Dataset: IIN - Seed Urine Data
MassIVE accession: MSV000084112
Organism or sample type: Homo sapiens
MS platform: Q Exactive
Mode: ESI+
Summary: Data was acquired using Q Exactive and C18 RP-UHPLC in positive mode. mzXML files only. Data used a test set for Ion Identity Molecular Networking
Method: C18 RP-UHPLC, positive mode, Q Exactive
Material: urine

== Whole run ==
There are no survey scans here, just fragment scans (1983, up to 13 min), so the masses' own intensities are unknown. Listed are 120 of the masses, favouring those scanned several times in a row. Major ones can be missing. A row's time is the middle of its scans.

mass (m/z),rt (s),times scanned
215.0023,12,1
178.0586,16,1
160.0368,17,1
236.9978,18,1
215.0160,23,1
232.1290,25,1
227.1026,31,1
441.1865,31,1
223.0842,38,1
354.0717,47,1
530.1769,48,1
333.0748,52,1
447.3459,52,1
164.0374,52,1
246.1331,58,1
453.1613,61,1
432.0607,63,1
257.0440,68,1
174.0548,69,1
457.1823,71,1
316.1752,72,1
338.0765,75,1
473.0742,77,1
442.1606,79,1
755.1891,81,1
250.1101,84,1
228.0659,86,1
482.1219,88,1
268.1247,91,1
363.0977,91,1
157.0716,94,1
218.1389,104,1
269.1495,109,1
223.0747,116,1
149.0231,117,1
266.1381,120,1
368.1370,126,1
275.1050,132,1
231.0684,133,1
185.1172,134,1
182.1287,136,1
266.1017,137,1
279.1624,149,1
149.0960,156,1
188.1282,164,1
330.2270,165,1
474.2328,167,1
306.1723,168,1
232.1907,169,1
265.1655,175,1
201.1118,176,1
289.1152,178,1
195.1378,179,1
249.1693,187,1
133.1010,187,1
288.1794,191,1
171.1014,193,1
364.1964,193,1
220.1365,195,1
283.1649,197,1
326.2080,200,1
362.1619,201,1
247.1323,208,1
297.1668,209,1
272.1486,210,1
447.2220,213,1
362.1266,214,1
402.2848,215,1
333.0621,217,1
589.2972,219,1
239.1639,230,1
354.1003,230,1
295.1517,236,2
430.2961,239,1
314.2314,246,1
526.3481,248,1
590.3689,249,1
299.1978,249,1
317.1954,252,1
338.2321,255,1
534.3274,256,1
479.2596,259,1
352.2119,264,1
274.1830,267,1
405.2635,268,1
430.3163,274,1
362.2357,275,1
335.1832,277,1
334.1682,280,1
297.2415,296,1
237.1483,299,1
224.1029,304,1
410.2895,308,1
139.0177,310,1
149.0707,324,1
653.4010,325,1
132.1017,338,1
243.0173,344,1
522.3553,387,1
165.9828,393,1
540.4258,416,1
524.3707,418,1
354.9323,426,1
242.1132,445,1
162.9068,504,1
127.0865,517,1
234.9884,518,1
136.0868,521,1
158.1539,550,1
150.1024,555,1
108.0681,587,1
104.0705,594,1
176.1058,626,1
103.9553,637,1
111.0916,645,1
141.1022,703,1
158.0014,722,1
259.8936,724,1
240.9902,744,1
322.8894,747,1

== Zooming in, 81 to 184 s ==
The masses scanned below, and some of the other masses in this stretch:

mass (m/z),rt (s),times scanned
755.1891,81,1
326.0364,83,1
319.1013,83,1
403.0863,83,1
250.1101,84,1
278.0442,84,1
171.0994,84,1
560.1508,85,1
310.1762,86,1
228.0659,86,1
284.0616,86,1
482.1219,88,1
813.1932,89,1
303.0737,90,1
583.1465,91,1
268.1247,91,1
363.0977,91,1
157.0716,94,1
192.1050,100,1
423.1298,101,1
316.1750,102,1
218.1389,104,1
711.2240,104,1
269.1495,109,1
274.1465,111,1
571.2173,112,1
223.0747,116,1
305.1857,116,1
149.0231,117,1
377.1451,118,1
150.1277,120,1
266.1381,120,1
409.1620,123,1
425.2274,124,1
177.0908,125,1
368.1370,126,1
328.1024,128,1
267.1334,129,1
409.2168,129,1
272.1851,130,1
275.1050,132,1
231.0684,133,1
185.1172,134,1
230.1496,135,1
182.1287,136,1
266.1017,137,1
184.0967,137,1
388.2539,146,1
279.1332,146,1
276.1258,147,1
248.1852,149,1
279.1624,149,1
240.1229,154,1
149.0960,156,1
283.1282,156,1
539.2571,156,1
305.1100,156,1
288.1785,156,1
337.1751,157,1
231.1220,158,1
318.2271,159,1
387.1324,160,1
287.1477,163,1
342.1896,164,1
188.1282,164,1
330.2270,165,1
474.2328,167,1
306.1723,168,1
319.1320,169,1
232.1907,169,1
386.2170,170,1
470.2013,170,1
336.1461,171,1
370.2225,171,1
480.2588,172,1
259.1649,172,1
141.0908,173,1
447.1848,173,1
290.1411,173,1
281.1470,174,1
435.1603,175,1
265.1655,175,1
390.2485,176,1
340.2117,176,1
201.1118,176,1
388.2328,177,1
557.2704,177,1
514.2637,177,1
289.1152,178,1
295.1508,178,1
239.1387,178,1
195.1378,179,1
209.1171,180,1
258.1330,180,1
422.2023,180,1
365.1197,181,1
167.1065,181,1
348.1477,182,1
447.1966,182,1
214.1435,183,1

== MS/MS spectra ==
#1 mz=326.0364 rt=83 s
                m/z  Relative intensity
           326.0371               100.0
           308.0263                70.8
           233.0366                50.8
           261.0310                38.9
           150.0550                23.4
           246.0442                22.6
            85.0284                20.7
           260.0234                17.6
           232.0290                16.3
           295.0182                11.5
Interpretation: Likely Urothion, CSc1c(C(O)CO)sc2nc3nc(N)[nH]c(=O)c3nc12 (C11H11N5O3S2, [M+H]+).
Chance of each structure for C11H11N5O3S2 [M+H]+: 76% Urothion, CSc1c(C(O)CO)sc2nc3nc(N)[nH]c(=O)c3nc12; 24% something else
Annotated peaks: m/z 326.0371 precursor; m/z 308.0263 C11H10N5O2S2+ loss of H2O; m/z 295.0182 C10H9N5O2S2+•; m/z 261.0310 C10H7N5O2S+•; m/z 260.0234 C10H6N5O2S+; m/z 246.0442 C10H8N5OS+ loss of CH4O2S; m/z 233.0366 C9H7N5OS+•; m/z 232.0290 C9H6N5OS+ loss of C2H6O2S; m/z 150.0550 C8H8NO2+ loss of C3H4N4OS2; m/z 85.0284 C4H5O2+

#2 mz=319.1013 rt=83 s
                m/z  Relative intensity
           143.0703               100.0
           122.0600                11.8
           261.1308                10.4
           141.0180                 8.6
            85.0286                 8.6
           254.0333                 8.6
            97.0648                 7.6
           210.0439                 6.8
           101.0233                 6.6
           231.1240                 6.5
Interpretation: Best ion formula, uncertain: C13H19O9+.
Annotated peaks: m/z 143.0703 C7H11O3+ loss of C6H8O6; m/z 141.0180 C6H5O4+ loss of C7H14O5; m/z 101.0233 C4H5O3+; m/z 97.0648 C6H9O+; m/z 85.0286 C4H5O2+

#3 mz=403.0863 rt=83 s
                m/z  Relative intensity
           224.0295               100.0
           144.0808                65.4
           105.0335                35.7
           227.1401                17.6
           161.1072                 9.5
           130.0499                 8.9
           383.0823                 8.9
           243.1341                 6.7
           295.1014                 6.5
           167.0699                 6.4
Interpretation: Fragments with one fitting formula: 161.1072 C10H13N2+, 144.0808 C10H10N+, 130.0499 C5H8NO3+. No formula scored well. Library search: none.

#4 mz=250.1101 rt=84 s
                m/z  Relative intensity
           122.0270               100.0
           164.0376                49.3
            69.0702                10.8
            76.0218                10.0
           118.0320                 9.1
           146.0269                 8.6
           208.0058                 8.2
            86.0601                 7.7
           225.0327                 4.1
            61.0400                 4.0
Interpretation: C10H20NO4S+; most likely C10H19NO4S as [M+H]+. No structure assigned. Likely class: Carboxylic acids and derivatives.
Chance of each structure for C10H19NO4S [M+H]+: 18% N-acetylfelinine*, CC(=O)NC(CSC(C)(C)CCO)C(=O)O; 82% something else
Annotated peaks: m/z 164.0376 C5H10NO3S+ loss of C5H10O; m/z 146.0269 C5H8NO2S+ loss of C5H12O2; m/z 122.0270 C3H8NO2S+ loss of C7H12O2; m/z 118.0320 C4H8NOS+ loss of C6H12O3; m/z 86.0601 C4H8NO+ loss of C6H12O3S; m/z 76.0218 C2H6NS+ loss of C8H14O4; m/z 69.0702 C5H9+ loss of C5H11NO4S

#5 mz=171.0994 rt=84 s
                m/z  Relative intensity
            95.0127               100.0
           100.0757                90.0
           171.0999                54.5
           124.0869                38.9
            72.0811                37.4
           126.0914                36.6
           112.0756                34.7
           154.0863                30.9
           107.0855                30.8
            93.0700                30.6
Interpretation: Fragments with one fitting formula: 126.0914 C7H12NO+, 124.0869 C6H10N3+, 112.0756 C6H10NO+, 100.0757 C5H10NO+. No formula scored well. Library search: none.

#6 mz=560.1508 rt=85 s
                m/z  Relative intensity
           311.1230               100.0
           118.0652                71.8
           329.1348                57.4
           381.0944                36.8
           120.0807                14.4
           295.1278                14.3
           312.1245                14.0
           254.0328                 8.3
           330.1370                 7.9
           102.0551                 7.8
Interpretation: Fragments with one fitting formula: 120.0807 C8H10N+, 118.0652 C8H8N+, 102.0551 C4H8NO2+. Formula candidates: C25H26N3O12+, score 0.30. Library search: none.

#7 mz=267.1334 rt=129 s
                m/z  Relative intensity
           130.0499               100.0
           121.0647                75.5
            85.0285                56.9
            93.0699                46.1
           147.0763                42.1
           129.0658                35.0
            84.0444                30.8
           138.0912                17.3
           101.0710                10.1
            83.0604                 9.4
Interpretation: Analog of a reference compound (CC=CC=CC(=O)NC(CCC(N)=O)C(=O)O); mass difference +26.0157, +C2H2. So [M+H]+ of C13H18N2O4. The link is tentative.
Annotated peaks: m/z 147.0763 C5H11N2O3+ loss of C8H8O; m/z 138.0912 C8H12NO+ loss of C5H7NO3; m/z 130.0499 C5H8NO3+ loss of C8H11NO; m/z 129.0658 C5H9N2O2+ loss of C8H10O2; m/z 121.0647 C8H9O+ loss of C5H10N2O3; m/z 101.0710 C4H9N2O+ loss of C9H10O3; m/z 93.0699 C7H9+ loss of C6H10N2O4; m/z 85.0285 C4H5O2+ loss of C9H14N2O2; m/z 84.0444 C4H6NO+ loss of C9H13NO3; m/z 83.0604 C4H7N2+ loss of C9H12O4

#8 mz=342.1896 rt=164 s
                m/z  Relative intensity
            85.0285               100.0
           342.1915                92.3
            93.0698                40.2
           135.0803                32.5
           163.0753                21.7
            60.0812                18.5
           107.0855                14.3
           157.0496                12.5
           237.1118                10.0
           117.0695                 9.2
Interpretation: acylcarnitine; CAR 10:3;O2; C17H27NO6; [M+H]+. The places of the oxygens and of any double bond are not determined.
Annotated peaks: m/z 342.1915 precursor; m/z 237.1118 C13H17O4+ loss of C4H11NO2; m/z 163.0753 C10H11O2+ loss of C7H17NO4; m/z 157.0496 C7H9O4+ loss of C10H19NO2; m/z 135.0803 C9H11O+; m/z 117.0695 C9H9+; m/z 107.0855 C8H11+; m/z 93.0698 C7H9+; m/z 85.0285 C4H5O2+; m/z 60.0812 C3H10N+

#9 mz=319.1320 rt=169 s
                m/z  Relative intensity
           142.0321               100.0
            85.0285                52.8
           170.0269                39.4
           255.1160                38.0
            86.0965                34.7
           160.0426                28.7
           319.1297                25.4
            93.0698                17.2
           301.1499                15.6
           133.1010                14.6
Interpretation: Mass differences fit CH2O2 + H2O to 255.1160. Formula candidates: C13H23N2O5S+, score 0.82. If right, neutral C13H22N2O5S, [M+H]+. Assuming C13H23N2O5S+: assigned ions: 255.1160 C12H19N2O2S+, 170.0269 C7H8NO2S+, 160.0426 C6H10NO2S+, 142.0321 C6H8NOS+, 133.1010 C10H13+, 93.0698 C7H9+, 86.0965 C5H12N+, 85.0285 C4H5O2+. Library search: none.

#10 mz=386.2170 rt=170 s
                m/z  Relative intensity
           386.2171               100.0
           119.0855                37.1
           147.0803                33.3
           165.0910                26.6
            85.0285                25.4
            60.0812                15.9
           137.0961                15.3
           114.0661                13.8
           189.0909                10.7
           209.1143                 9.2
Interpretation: C19H32NO7+; most likely C19H31NO7 as [M+H]+. No structure assigned.
Annotated peaks: m/z 386.2171 precursor; m/z 189.0909 C12H13O2+; m/z 165.0910 C10H13O2+; m/z 147.0803 C10H11O+; m/z 137.0961 C9H13O+; m/z 119.0855 C9H11+; m/z 85.0285 C4H5O2+; m/z 60.0812 C3H10N+

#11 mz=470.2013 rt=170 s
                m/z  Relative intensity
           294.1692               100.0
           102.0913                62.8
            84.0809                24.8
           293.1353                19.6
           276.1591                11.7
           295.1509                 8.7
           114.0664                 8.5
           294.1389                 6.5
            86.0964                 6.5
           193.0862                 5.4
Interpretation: Best ion formula, uncertain: C22H32NO10+.
Annotated peaks: m/z 294.1692 C16H24NO4+ loss of C6H8O6; m/z 276.1591 C16H22NO3+ loss of C6H10O7; m/z 193.0862 C11H13O3+; m/z 102.0913 C5H12NO+; m/z 86.0964 C5H12N+; m/z 84.0809 C5H10N+

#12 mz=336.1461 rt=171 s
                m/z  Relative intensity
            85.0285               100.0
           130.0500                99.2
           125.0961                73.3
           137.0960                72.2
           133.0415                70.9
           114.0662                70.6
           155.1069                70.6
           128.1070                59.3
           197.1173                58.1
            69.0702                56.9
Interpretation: Fragments with one fitting formula: 155.1069 C9H15O2+, 137.0960 C9H13O+, 130.0500 C5H8NO3+, 128.1070 C7H14NO+, 125.0961 C8H13O+, 114.0662 C4H8N3O+, 85.0285 C4H5O2+, 69.0702 C5H9+. Formula candidates: C14H26NO6S+, score 0.13. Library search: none.

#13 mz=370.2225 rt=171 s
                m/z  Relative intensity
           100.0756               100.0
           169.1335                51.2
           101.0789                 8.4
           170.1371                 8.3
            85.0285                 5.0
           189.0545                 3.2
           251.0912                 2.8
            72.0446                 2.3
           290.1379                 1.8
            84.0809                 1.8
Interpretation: Best ion formula, uncertain: C19H32NO6+. Another ion of the same compound would help confirm this.
Annotated peaks: m/z 100.0756 C5H10NO+; m/z 85.0285 C4H5O2+

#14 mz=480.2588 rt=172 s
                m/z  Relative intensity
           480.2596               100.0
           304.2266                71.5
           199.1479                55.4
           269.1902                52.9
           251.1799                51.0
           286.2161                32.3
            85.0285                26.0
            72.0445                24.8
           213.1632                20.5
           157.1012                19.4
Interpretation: C25H38NO8+; most likely C25H37NO8 as [M+H]+. No structure assigned.
Annotated peaks: m/z 480.2596 precursor; m/z 304.2266 C19H30NO2+ loss of C6H8O6; m/z 286.2161 C19H28NO+ loss of C6H10O7; m/z 269.1902 C19H25O+; m/z 251.1799 C19H23+; m/z 213.1632 C16H21+; m/z 199.1479 C15H19+; m/z 157.1012 C12H13+; m/z 85.0285 C4H5O2+; m/z 72.0445 C3H6NO+

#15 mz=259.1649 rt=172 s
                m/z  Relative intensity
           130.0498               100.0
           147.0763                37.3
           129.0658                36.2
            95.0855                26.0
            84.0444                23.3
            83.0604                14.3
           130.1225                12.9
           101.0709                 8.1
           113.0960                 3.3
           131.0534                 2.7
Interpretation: Tentatively 4-methylhexanoylglutamine, CCC(C)CCC(=O)NC(CCC(N)=O)C(=O)O or a related isomer (C12H22N2O4, [M+H]+).
Annotated peaks: m/z 147.0763 C5H11N2O3+ loss of C7H12O; m/z 130.1225 C7H16NO+ loss of C5H7NO3; m/z 130.0498 C5H8NO3+ loss of C7H15NO; m/z 129.0658 C5H9N2O2+ loss of C7H14O2; m/z 101.0709 C4H9N2O+ loss of C8H14O3; m/z 95.0855 C7H11+ loss of C5H12N2O4; m/z 84.0444 C4H6NO+ loss of C8H17NO3; m/z 83.0604 C4H7N2+ loss of C8H16O4

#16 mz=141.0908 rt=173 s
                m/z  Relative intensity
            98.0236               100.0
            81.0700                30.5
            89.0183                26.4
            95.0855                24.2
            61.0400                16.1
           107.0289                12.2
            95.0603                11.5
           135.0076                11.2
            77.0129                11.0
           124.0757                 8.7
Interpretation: C8H13O2+; most likely C8H12O2 as [M+H]+. No structure assigned. Much of the strong signal is not assigned to this ion.

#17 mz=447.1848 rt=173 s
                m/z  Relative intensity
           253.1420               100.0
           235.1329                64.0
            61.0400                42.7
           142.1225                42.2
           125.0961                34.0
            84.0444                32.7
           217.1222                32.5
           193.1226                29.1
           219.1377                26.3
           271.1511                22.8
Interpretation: Fragments with one fitting formula: 142.1225 C8H16NO+, 125.0961 C8H13O+, 84.0444 C4H6NO+. Commonly read as 84.0444 (glutamate or glutamine fragment), though other structures fit. No formula scored well. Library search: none.

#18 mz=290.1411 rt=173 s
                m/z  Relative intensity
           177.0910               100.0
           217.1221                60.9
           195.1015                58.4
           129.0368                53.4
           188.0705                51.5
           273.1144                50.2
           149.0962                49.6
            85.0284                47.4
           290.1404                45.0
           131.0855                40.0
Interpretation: Mass differences fit NH3 to 273.1144. Fragments with one fitting formula: 131.0855 C10H11+, 85.0284 C4H5O2+. No formula scored well. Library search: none.

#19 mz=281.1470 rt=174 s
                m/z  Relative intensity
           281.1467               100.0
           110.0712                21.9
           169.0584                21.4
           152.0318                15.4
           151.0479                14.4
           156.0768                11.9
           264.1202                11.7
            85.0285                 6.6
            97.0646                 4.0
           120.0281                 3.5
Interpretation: Appears at about the same time as scan 15, and together they fit one molecule, C12H22N2O4, as [M+H]+ there and [M+Na]+ here. So this ion is probably C12H22N2NaO4+.
Annotated peaks: m/z 281.1467 precursor; m/z 264.1202 C12H19NNaO4+ loss of NH3; m/z 169.0584 C5H10N2NaO3+ loss of C7H12O; m/z 152.0318 C5H7NNaO3+ loss of C7H15NO; m/z 151.0479 C5H8N2NaO2+ loss of C7H14O2; m/z 97.0646 C6H9O+ loss of C6H13N2NaO3; m/z 85.0285 C4H5O2+ loss of C8H17N2NaO2

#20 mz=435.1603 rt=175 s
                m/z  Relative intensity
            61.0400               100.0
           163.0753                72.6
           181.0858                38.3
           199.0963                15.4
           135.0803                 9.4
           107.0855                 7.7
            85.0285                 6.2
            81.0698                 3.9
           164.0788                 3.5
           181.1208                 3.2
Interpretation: Formula candidates: C17H27N2O11+, score 0.79. If right, neutral C17H26N2O11, [M+H]+. Assuming C17H27N2O11+: peaks explained: 199.0963 C10H15O4+, 181.0858 C10H13O3+, 163.0753 C10H11O2+, 135.0803 C9H11O+, 107.0855 C8H11+, 85.0285 C4H5O2+. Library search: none.

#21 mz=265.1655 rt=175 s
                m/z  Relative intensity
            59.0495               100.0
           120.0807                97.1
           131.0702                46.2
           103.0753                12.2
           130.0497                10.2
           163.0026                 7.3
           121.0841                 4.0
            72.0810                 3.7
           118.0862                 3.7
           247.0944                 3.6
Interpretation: Fragments with one fitting formula: 131.0702 C6H11O3+, 120.0807 C8H10N+, 103.0753 C5H11O2+, 59.0495 C3H7O+. Commonly read as 120.0807 (phenylalanine immonium), though other structures fit. No formula scored well. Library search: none.

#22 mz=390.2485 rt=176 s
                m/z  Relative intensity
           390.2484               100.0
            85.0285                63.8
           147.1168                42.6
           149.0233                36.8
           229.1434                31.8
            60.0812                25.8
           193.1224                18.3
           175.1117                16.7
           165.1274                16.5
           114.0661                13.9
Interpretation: C19H36NO7+; most likely C19H35NO7 as [M+H]+. No structure assigned.
Annotated peaks: m/z 390.2484 precursor; m/z 229.1434 C12H21O4+ loss of C7H15NO3; m/z 193.1224 C12H17O2+; m/z 175.1117 C12H15O+; m/z 165.1274 C11H17O+; m/z 149.0233 C8H5O3+; m/z 147.1168 C11H15+; m/z 85.0285 C4H5O2+; m/z 60.0812 C3H10N+

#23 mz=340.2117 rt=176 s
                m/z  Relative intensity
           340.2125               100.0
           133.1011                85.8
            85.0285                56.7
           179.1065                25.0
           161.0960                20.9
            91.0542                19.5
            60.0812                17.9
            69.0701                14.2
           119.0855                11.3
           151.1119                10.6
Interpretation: CAR 11:3;O, C18H29NO5, [M+H]+; acylcarnitine by its class-specific fragments. The places of the oxygens and of any double bond are not determined.
Annotated peaks: m/z 340.2125 precursor; m/z 179.1065 C11H15O2+ loss of C7H15NO3; m/z 161.0960 C11H13O+ loss of C7H17NO4; m/z 151.1119 C10H15O+ loss of C8H15NO4; m/z 133.1011 C10H13+; m/z 119.0855 C9H11+; m/z 91.0542 C7H7+; m/z 85.0285 C4H5O2+; m/z 69.0701 C5H9+; m/z 60.0812 C3H10N+

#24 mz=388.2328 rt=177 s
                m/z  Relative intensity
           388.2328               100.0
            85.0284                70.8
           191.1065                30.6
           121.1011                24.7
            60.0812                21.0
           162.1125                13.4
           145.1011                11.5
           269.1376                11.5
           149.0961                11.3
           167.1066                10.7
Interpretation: C19H34NO7+; most likely C19H33NO7 as [M+H]+. No structure assigned. Likely class: Fatty Acyls.
Annotated peaks: m/z 388.2328 precursor; m/z 269.1376 C14H21O5+ loss of C5H13NO2; m/z 191.1065 C12H15O2+; m/z 167.1066 C10H15O2+; m/z 162.1125 C7H16NO3+; m/z 149.0961 C10H13O+; m/z 145.1011 C11H13+; m/z 121.1011 C9H13+; m/z 85.0284 C4H5O2+; m/z 60.0812 C3H10N+

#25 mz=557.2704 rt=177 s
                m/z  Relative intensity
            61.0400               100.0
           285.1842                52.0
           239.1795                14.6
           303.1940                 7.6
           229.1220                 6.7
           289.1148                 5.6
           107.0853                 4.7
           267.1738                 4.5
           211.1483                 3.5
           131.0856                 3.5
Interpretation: Formula candidates: C26H41N2O11+, score 0.33. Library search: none.

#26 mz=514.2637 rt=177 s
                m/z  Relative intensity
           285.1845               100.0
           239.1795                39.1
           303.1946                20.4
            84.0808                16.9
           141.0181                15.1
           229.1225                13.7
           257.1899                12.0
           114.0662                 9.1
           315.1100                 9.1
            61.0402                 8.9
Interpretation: C25H40NO10+; most likely C25H36O10 as [M+NH4]+. No structure assigned.
Annotated peaks: m/z 303.1946 C19H27O3+; m/z 285.1845 C19H25O2+; m/z 257.1899 C18H25O+; m/z 239.1795 C18H23+; m/z 229.1225 C15H17O2+; m/z 141.0181 C6H5O4+

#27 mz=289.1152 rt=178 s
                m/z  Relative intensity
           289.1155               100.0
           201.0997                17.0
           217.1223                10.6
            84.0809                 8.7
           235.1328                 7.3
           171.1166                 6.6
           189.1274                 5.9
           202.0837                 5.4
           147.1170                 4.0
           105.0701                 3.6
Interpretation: C13H18N2NaO4+; most likely C13H18N2O4 as [M+Na]+. No structure assigned. This scan alone may not settle the call.
Annotated peaks: m/z 289.1155 precursor; m/z 202.0837 C10H13NNaO2+ loss of C3H5NO2; m/z 201.0997 C10H14N2NaO+ loss of C3H4O3; m/z 147.1170 C11H15+ loss of C2H3N2NaO4; m/z 105.0701 C8H9+ loss of C5H9N2NaO4; m/z 84.0809 C5H10N+

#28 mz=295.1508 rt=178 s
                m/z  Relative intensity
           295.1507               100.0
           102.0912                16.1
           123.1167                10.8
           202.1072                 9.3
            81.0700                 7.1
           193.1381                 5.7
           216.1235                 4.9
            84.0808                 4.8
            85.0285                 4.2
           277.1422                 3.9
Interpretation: Fragments with one fitting formula: 123.1167 C9H15+, 102.0912 C5H12NO+, 85.0285 C4H5O2+, 84.0808 C5H10N+, 81.0700 C6H9+. Commonly read as 84.0808 (lysine or pipecolate immonium), though other structures fit. Formula candidates: C11H23N2O7+, score 0.47. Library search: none.

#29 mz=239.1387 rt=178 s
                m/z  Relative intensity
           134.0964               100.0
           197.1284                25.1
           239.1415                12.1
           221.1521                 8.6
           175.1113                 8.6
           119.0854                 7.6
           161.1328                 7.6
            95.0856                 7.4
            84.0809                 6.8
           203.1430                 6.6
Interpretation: Best ion formula, uncertain: C12H19N2O3+.
Annotated peaks: m/z 239.1415 precursor; m/z 197.1284 C10H17N2O2+ loss of C2H2O; m/z 134.0964 C9H12N+ loss of C3H7NO3; m/z 119.0854 C9H11+ loss of C3H8N2O3; m/z 95.0856 C7H11+ loss of C5H8N2O3; m/z 84.0809 C5H10N+ loss of C7H9NO3

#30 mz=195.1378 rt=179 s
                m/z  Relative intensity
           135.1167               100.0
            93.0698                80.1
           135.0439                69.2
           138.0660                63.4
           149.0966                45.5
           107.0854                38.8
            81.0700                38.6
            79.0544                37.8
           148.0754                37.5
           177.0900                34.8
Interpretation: Mass differences fit C2H6O to 149.0966, C2H4O2 to 135.1167. Fragments with one fitting formula: 149.0966 C10H13O+, 138.0660 C6H8N3O+, 135.1167 C10H15+, 107.0854 C8H11+, 93.0698 C7H9+, 81.0700 C6H9+, 79.0544 C6H7+. No formula scored well. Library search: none.

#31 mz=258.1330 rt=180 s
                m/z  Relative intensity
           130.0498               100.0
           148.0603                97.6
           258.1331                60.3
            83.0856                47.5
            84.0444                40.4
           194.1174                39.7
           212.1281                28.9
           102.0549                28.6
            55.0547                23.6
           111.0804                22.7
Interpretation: Tentatively 2-[[(E)-hept-2-enoyl]amino]pentanedioic acid, CCCCC=CC(=O)NC(CCC(=O)O)C(=O)O or a related isomer (C12H19NO5, [M+H]+). Likely class: Carboxylic acids and derivatives.
Chance of each structure for C12H19NO5 [M+H]+: 41% 2-[[(E)-hept-2-enoyl]amino]pentanedioic acid, CCCCC=CC(=O)NC(CCC(=O)O)C(=O)O; 5% 2-(cyclohexanecarbonylamino)pentanedioic acid, O=C(O)CCC(NC(=O)C1CCCCC1)C(=O)O; 54% something else
Annotated peaks: m/z 258.1331 precursor; m/z 212.1281 C11H18NO3+ loss of CH2O2; m/z 194.1174 C11H16NO2+ loss of CH2O2 + H2O; m/z 148.0603 C5H10NO4+ loss of C7H10O; m/z 130.0498 C5H8NO3+ loss of C7H12O2; m/z 111.0804 C7H11O+ loss of C5H9NO4; m/z 102.0549 C4H8NO2+ loss of C8H12O3; m/z 84.0444 C4H6NO+ loss of C8H14O4; m/z 83.0856 C6H11+ loss of C6H9NO5; m/z 55.0547 C4H7+

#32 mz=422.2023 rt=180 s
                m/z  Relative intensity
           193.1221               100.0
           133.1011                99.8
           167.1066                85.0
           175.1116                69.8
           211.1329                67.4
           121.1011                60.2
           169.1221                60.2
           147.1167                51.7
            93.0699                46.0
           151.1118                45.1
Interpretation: C18H32NO10+; most likely C18H28O10 as [M+NH4]+. No structure assigned.
Annotated peaks: m/z 211.1329 C12H19O3+; m/z 193.1221 C12H17O2+; m/z 175.1116 C12H15O+; m/z 169.1221 C10H17O2+; m/z 167.1066 C10H15O2+; m/z 151.1118 C10H15O+; m/z 147.1167 C11H15+; m/z 133.1011 C10H13+; m/z 121.1011 C9H13+; m/z 93.0699 C7H9+

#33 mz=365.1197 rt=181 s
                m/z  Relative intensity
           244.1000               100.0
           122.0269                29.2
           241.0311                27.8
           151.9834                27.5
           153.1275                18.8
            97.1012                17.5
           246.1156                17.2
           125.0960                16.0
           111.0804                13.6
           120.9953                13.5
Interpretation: C14H25N2O5S2+; most likely C14H24N2O5S2 as [M+H]+. No structure assigned.
Annotated peaks: m/z 246.1156 C11H20NO3S+ loss of C3H5NO2S; m/z 244.1000 C11H18NO3S+ loss of C3H7NO2S; m/z 241.0311 C6H13N2O4S2+ loss of C8H12O; m/z 153.1275 C10H17O+; m/z 151.9834 C3H6NO2S2+; m/z 125.0960 C8H13O+; m/z 122.0269 C3H8NO2S+; m/z 120.9953 C3H5O3S+; m/z 111.0804 C7H11O+; m/z 97.1012 C7H13+

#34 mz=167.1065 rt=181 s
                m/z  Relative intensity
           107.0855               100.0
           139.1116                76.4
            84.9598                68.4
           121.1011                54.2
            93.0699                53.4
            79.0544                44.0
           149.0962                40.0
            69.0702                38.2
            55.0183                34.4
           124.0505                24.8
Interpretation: Mass differences fit H2O to 149.0962, CO to 139.1116, CH2O2 to 121.1011, C2H4O2 to 107.0855. Fragments with one fitting formula: 149.0962 C10H13O+, 139.1116 C9H15O+, 124.0505 C5H6N3O+, 121.1011 C9H13+, 107.0855 C8H11+, 93.0699 C7H9+, 79.0544 C6H7+, 69.0702 C5H9+, 55.0183 C3H3O+. No formula scored well. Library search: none.

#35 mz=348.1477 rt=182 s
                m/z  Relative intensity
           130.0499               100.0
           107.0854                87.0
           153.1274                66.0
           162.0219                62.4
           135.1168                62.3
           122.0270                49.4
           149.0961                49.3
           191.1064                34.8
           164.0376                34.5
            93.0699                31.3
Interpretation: Formula candidates: C15H26NO6S+, score 0.71. Assuming C15H26NO6S+: assigned product ions: 191.1064 C12H15O2+, 164.0376 C5H10NO3S+, 162.0219 C5H8NO3S+, 153.1274 C10H17O+, 149.0961 C10H13O+, 135.1168 C10H15+, 130.0499 C5H8NO3+, 122.0270 C3H8NO2S+, 107.0854 C8H11+, 93.0699 C7H9+. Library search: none.

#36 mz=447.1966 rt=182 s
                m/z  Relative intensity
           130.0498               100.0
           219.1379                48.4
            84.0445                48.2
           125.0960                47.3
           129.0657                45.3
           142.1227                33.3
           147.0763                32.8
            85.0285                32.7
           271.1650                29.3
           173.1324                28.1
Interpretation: C19H31N2O10+; most likely C19H30N2O10 as [M+H]+. No structure assigned.
Annotated peaks: m/z 271.1650 C13H23N2O4+ loss of C6H8O6; m/z 219.1379 C14H19O2+; m/z 173.1324 C13H17+; m/z 147.0763 C5H11N2O3+; m/z 142.1227 C8H16NO+; m/z 130.0498 C5H8NO3+; m/z 129.0657 C5H9N2O2+; m/z 125.0960 C8H13O+; m/z 85.0285 C4H5O2+; m/z 84.0445 C4H6NO+

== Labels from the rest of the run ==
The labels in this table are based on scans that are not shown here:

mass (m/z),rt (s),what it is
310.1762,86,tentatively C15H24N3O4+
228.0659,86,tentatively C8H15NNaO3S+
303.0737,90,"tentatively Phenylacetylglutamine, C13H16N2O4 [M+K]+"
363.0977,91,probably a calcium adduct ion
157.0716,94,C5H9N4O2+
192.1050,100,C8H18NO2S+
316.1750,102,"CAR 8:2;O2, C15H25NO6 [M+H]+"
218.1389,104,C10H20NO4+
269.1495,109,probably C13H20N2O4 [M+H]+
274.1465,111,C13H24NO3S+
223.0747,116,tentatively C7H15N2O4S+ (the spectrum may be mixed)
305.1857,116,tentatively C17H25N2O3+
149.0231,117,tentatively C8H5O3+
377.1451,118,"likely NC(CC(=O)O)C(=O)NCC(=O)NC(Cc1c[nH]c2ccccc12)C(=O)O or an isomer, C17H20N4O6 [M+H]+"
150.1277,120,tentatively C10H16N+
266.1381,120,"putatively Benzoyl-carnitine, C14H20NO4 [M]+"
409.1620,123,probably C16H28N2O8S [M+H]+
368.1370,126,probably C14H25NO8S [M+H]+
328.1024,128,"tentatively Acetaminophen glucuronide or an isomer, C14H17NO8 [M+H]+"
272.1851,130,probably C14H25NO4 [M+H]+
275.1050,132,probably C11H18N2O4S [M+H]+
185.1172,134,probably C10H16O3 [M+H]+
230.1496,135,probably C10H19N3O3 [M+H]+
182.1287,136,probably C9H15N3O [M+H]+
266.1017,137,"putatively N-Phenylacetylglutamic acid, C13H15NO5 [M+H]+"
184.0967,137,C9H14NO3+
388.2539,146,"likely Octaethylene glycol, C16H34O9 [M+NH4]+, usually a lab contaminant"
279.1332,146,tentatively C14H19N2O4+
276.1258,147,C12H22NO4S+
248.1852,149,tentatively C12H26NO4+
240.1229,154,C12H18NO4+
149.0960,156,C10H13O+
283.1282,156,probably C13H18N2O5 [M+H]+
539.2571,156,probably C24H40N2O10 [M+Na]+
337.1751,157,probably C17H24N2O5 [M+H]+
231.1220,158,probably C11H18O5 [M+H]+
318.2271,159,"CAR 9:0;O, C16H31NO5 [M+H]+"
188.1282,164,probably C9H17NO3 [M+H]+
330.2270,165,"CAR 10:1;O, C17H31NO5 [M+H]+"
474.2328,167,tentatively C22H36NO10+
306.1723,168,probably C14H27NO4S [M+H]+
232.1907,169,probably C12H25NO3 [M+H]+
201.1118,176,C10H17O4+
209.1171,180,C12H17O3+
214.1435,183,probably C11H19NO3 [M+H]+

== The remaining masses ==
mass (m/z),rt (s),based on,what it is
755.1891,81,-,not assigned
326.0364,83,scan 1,"likely Urothion, C11H11N5O3S2 [M+H]+"
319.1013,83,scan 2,tentatively C13H19O9+
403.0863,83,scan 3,not assigned
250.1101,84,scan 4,probably C10H19NO4S [M+H]+
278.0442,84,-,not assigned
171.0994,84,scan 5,not assigned
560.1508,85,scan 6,not assigned
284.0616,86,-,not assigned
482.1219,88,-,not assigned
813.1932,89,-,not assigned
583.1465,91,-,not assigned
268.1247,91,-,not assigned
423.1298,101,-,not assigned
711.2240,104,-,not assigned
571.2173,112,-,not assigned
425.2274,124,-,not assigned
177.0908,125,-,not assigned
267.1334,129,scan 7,probably C13H18N2O4 [M+H]+
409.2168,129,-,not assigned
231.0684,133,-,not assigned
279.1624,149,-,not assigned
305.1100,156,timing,probably [M+Na]+ of the molecule that gives 283.1282 (C13H18N2O5)
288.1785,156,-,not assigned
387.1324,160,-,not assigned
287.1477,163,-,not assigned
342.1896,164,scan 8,"CAR 10:3;O2, C17H27NO6 [M+H]+"
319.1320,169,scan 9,not assigned
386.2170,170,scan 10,probably C19H31NO7 [M+H]+
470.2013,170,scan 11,tentatively C22H32NO10+
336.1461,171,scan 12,not assigned
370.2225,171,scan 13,tentatively C19H32NO6+
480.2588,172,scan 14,probably C25H37NO8 [M+H]+
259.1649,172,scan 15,"tentatively 4-methylhexanoylglutamine or an isomer, C12H22N2O4 [M+H]+"
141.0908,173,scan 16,probably C8H12O2 [M+H]+ (the spectrum may be mixed)
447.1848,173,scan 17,not assigned
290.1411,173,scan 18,not assigned
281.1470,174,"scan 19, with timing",probably [M+Na]+ of the molecule that gives 259.1649 (tentatively 4-methylhexanoylglutamine or an isomer)
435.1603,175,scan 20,not assigned
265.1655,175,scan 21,not assigned
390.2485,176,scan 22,probably C19H35NO7 [M+H]+
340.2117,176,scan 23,"CAR 11:3;O, C18H29NO5 [M+H]+"
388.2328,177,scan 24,probably C19H33NO7 [M+H]+
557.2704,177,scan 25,not assigned
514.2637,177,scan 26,probably C25H36O10 [M+NH4]+
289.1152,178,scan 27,probably C13H18N2O4 [M+Na]+
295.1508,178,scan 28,not assigned
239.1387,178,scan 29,tentatively C12H19N2O3+
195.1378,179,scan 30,not assigned
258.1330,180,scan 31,"tentatively 2-[[(E)-hept-2-enoyl]amino]pentanedioic acid or an isomer, C12H19NO5 [M+H]+"
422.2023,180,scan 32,probably C18H28O10 [M+NH4]+
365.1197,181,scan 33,probably C14H24N2O5S2 [M+H]+
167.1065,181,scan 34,not assigned
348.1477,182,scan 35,not assigned
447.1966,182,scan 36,probably C19H30N2O10 [M+H]+

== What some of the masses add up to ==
- At 156 s, 2 masses probably come from one molecule, C13H18N2O5: 283.1282 [M+H]+ and 305.1100 [M+Na]+.
- At 172 s, 2 masses probably come from one molecule, tentatively 4-methylhexanoylglutamine or an isomer (C12H22N2O4): 259.1649 [M+H]+ and 281.1470 [M+Na]+.